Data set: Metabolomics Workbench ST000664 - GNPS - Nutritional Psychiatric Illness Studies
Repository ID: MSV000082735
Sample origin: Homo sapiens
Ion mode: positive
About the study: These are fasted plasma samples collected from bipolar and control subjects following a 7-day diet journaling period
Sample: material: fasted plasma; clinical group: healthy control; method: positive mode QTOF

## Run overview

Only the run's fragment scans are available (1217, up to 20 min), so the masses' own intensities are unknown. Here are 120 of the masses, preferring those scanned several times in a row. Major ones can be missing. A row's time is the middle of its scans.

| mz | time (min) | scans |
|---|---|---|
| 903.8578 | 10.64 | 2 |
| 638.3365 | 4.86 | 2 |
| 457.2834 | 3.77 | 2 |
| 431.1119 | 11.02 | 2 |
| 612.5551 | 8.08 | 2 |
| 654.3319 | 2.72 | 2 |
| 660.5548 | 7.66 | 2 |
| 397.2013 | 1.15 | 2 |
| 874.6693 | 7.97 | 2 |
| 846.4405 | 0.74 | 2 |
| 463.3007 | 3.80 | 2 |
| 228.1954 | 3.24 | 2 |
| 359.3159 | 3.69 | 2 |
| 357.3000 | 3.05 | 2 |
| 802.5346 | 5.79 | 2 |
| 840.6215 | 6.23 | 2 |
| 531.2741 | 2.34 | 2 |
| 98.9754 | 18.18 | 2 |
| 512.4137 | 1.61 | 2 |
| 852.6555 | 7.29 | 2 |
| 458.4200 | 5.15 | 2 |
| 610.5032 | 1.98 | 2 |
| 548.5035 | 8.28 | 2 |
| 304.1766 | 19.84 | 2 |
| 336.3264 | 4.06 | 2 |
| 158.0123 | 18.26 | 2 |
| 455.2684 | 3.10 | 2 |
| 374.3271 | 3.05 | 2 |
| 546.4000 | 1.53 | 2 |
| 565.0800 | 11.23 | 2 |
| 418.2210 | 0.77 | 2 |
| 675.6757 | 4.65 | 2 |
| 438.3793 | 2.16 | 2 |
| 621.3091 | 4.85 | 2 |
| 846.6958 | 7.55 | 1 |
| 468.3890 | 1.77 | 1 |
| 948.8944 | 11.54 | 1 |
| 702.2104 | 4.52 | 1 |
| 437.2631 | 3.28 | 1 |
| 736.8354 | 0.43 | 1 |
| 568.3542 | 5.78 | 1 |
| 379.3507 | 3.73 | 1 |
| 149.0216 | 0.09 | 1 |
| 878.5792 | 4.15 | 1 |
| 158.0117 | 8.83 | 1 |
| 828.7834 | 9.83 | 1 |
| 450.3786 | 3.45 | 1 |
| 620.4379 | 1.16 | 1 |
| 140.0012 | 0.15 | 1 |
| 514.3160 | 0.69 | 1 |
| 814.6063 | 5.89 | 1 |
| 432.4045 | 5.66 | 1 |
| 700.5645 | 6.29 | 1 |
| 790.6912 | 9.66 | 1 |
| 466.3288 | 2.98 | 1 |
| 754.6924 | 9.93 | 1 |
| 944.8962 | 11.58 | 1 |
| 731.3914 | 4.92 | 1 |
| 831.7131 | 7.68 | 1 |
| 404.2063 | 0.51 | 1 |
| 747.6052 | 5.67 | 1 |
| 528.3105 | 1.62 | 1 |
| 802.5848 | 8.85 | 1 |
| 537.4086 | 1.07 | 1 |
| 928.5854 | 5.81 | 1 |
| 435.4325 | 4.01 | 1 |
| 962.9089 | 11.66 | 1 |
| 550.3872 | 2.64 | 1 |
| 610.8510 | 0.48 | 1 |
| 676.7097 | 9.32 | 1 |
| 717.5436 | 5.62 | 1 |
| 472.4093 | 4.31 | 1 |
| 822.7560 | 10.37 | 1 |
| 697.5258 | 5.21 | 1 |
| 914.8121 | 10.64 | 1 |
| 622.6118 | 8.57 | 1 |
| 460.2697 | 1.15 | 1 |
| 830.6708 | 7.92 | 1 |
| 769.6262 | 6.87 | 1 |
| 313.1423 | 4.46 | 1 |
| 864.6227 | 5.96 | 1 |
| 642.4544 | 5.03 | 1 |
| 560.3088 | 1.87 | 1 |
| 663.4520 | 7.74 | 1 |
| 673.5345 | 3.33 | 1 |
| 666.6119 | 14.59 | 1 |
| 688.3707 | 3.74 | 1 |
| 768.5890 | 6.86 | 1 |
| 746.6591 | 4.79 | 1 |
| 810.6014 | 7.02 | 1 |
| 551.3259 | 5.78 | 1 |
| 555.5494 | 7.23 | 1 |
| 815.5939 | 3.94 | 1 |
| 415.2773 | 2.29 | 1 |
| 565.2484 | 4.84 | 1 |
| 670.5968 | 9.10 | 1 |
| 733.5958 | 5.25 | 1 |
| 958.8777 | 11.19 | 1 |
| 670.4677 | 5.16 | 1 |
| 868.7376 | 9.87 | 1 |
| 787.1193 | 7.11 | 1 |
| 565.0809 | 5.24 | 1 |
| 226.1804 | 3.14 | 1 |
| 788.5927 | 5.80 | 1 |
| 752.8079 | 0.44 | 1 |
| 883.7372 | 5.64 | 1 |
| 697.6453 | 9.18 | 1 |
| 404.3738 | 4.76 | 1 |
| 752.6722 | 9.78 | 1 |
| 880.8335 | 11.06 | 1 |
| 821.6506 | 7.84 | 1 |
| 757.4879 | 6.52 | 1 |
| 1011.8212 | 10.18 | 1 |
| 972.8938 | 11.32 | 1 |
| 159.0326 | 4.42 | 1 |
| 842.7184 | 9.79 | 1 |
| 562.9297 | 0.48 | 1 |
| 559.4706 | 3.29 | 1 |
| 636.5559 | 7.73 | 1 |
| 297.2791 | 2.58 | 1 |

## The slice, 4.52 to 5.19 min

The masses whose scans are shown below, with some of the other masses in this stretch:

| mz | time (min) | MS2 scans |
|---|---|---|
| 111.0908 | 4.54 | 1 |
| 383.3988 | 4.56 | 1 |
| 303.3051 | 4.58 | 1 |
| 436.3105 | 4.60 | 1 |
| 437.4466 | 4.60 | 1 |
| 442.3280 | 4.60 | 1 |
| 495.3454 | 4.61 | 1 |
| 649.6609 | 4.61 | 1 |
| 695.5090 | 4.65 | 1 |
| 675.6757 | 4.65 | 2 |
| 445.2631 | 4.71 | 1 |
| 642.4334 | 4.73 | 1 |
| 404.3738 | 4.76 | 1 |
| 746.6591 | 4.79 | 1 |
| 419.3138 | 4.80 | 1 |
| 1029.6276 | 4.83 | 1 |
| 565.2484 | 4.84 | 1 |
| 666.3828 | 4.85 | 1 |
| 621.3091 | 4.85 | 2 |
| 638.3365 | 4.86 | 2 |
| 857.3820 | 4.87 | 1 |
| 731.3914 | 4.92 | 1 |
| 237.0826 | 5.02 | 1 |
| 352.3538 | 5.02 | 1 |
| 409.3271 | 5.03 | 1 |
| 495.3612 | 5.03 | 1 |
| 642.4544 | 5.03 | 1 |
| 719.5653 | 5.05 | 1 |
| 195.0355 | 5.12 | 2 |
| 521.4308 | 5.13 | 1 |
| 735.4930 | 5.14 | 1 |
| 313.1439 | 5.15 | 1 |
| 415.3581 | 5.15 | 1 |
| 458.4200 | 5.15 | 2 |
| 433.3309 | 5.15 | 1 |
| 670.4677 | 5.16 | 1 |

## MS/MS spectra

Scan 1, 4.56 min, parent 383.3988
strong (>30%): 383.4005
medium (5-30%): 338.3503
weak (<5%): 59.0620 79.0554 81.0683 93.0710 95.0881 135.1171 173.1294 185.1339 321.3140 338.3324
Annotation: Ion formula probably C24H51N2O+. This scan alone may not settle the call.

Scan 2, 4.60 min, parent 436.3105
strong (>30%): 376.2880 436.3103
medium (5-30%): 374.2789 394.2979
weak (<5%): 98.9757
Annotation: Losses from the precursor: C2H2O to 394.2979, C2H4O2 to 376.2880. No confident formula. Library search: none.

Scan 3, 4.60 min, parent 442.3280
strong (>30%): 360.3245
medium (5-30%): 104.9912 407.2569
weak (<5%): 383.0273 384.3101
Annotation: Candidate ion formulas, none certain: C23H44N3O5+, score 0.10. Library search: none.

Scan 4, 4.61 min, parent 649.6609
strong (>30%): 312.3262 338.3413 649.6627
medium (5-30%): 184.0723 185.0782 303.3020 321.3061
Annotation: Ion formula probably C42H85N2O2+. (p = 0.62).
Peak formulas, by exact mass: 303.3020 C17H39N2O2+; 312.3262 C20H42NO+; 338.3413 C22H44NO+; 649.6627 precursor

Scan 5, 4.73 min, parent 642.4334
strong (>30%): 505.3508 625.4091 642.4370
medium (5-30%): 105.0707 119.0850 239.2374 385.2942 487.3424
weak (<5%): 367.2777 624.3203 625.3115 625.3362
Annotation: Losses from the precursor: NH3 to 625.4091. Small ions: 105.0707 C8H9+. Candidate ion formulas, none certain: C38H60NO7+, score 0.34; C33H60N3O9+, score 0.19. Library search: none.

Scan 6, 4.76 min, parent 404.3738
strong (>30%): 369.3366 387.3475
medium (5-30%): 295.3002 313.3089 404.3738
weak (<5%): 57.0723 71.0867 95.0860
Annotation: A weak lead: MG 20:0, C23H46O4, [M+NH4]+. (p = 0.52).
Peak formulas, by exact mass: 95.0860 C7H11+; 295.3002 C20H39O+; 313.3089 C20H41O2+ loss of C3H9NO2; 369.3366 C23H45O3+ loss of H2O + NH3; 387.3475 C23H47O4+ loss of NH3; 404.3738 precursor

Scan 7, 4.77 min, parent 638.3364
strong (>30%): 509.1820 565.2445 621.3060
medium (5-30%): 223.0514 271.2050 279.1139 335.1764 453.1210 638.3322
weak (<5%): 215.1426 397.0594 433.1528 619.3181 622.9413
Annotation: Ion formula probably C33H54NO7P2+. (p = 0.59).
Ranked candidates for C33H50O7P2 [M+NH4]+: CC(C)(C)c1ccc(OP2OCC3(CO2)COP(=O)(Oc2ccc(C(C)(C)C)cc2C(C)(C)C)OC3)c(C(C)(C)C)c1 39%; not listed 61%
Peak formulas, by exact mass: 215.1426 C15H19O+; 271.2050 C19H27O+; 397.0594 C17H19O7P2+; 453.1210 C21H27O7P2+; 509.1820 C25H35O7P2+; 565.2445 C29H43O7P2+ loss of C4H11N; 621.3060 C33H51O7P2+ loss of NH3; 638.3322 precursor

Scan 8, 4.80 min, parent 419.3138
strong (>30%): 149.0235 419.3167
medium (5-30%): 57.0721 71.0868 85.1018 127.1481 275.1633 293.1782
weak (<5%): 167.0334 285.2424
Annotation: [M+H]+ of C26H42O4; a weak lead is Diisononyl phthalate, CC(C)CCCCCCOC(=O)c1ccccc1C(=O)OCCCCCCC(C)C or something close to it. (p = 0.54). Class: Benzene and substituted derivatives.
Peak formulas, by exact mass: 71.0868 C5H11+; 85.1018 C6H13+; 127.1481 C9H19+; 149.0235 C8H5O3+; 167.0334 C8H7O4+; 275.1633 C17H23O3+; 419.3167 precursor

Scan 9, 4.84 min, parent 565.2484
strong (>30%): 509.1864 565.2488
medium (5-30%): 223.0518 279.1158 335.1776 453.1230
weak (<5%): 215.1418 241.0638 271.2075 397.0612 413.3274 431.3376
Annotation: Ion formula probably C29H43O7P2+. (p = 0.58).
Peak formulas, by exact mass: 215.1418 C15H19O+; 223.0518 C11H12O3P+; 271.2075 C19H27O+; 397.0612 C17H19O7P2+; 453.1230 C21H27O7P2+; 509.1864 C25H35O7P2+ loss of C4H8; 565.2488 precursor

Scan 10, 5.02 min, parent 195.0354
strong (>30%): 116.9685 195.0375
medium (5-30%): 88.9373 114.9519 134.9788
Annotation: Reads as inorganic or metal-containing ion. (p = 0.80)

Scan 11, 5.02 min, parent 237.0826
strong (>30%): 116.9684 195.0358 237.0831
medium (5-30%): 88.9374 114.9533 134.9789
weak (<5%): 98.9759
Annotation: Reads as inorganic or metal-containing ion. (p = 0.93)

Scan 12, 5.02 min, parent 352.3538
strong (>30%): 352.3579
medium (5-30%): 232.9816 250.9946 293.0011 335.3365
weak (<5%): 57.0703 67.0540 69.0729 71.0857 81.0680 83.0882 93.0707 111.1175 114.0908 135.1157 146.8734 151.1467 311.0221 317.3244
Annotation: Ion formula probably C23H46NO+. This scan alone may not settle the call.

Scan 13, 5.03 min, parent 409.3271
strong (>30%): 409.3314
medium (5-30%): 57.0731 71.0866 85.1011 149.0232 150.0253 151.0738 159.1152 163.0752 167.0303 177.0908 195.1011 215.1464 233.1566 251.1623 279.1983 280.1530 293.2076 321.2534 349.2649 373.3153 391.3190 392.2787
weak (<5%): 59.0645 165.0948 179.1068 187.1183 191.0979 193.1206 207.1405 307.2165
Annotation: Ion formula probably C25H45O4+. This scan alone may not settle the call.

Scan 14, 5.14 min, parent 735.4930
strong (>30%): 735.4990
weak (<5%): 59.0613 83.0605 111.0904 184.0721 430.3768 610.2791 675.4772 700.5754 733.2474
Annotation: Small ions: 83.0605 C4H7N2+, 59.0613 C2H7N2+. No confident formula. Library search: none.

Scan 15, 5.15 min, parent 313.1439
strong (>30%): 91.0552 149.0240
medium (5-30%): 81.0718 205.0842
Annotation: [M+H]+ of C19H20O4; probably Benzyl butyl phthalate, CCCCOC(=O)c1ccccc1C(=O)OCc1ccccc1 or a near isomer. (p = 0.81).
Ranked candidates for C19H20O4 [M+H]+: Benzyl butyl phthalate, CCCCOC(=O)c1ccccc1C(=O)OCc1ccccc1 45%; not listed 55%
Peak formulas, by exact mass: 91.0552 C7H7+; 149.0240 C8H5O3+

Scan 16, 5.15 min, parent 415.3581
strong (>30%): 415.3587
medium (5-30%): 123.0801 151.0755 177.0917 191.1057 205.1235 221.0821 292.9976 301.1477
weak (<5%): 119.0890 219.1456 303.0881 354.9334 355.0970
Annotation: Ion formula probably C28H47O2+. This scan alone may not settle the call. (p = 0.78).
Ranked candidates for C28H46O2 [M+H]+: CC(C)=CCCC(C)CCCC(C)CCCC1(C)CCc2cc(O)c(C)c(C)c2O1 11%; CC(C)=CCCC(C)CCCC(C)CCCC1(C)CCc2c(C)c(O)cc(C)c2O1 10%; CC(=CCCC(C)CCCC1(C)CCc2c(C)c(O)cc(C)c2O1)CCCC(C)C 9%; CC(=CCCC(C)CCCC1(C)CCc2cc(O)c(C)c(C)c2O1)CCCC(C)C 9%; CC(=CCCC1(C)CCc2cc(O)c(C)c(C)c2O1)CCCC(C)CCCC(C)C 7%; not listed 54%
Peak formulas, by exact mass: 123.0801 C8H11O+; 151.0755 C9H11O2+; 177.0917 C11H13O2+; 191.1057 C12H15O2+; 205.1235 C13H17O2+; 415.3587 precursor

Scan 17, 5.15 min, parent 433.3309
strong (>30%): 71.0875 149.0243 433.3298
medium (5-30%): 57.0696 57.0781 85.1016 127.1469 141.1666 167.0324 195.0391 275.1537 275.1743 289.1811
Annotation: Likely formula C27H44O4 ([M+H]+, ion C27H45O4+). (p = 0.96). Class: Benzene and substituted derivatives.
Peak formulas, by exact mass: 57.0696 C4H9+; 85.1016 C6H13+; 127.1469 C9H19+; 149.0243 C8H5O3+; 289.1811 C18H25O3+; 433.3298 precursor

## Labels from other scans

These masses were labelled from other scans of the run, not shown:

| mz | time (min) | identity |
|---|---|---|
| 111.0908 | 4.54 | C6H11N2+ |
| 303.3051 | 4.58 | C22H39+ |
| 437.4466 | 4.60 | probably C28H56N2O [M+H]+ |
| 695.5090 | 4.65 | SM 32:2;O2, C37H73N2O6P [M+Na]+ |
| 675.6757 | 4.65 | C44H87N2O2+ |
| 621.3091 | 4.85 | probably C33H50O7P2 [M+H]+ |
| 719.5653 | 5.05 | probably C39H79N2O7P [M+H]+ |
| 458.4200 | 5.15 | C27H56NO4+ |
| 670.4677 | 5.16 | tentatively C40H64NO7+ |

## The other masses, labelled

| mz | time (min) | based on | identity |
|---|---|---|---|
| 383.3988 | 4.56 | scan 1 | tentatively C24H51N2O+ |
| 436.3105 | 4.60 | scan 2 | unknown |
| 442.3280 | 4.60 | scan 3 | unknown |
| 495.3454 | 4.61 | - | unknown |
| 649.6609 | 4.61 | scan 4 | tentatively C42H85N2O2+ |
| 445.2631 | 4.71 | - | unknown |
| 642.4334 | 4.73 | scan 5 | unknown |
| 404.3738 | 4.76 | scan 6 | tentatively MG 20:0, C23H46O4 [M+NH4]+ |
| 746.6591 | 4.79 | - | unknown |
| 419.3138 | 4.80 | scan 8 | tentatively Diisononyl phthalate or an isomer, C26H42O4 [M+H]+, usually a lab contaminant |
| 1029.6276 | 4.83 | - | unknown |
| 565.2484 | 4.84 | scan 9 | tentatively C29H43O7P2+ |
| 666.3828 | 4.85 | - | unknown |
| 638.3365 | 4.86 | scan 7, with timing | probably [M+NH4]+ of the molecule that gives 621.3091 (C33H50O7P2) |
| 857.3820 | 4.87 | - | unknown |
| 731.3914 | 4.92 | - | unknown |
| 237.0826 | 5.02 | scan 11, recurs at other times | probably an inorganic or metal-containing ion (perhaps background, or a peak's tail) |
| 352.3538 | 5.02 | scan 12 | tentatively C23H46NO+ |
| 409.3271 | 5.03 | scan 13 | tentatively C25H45O4+ |
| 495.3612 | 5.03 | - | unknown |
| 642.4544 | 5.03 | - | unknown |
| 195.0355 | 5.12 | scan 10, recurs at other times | probably an inorganic or metal-containing ion (perhaps background, or a peak's tail) |
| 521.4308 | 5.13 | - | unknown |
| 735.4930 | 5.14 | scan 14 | unknown |
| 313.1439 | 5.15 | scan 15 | likely Benzyl butyl phthalate or an isomer, C19H20O4 [M+H]+, usually a lab contaminant |
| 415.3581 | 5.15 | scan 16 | tentatively C28H47O2+ |
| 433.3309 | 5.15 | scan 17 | probably C27H44O4 [M+H]+ |

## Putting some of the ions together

- At 4.85 min, 2 masses probably come from one molecule, C33H50O7P2: 621.3091 [M+H]+ and 638.3365 [M+NH4]+.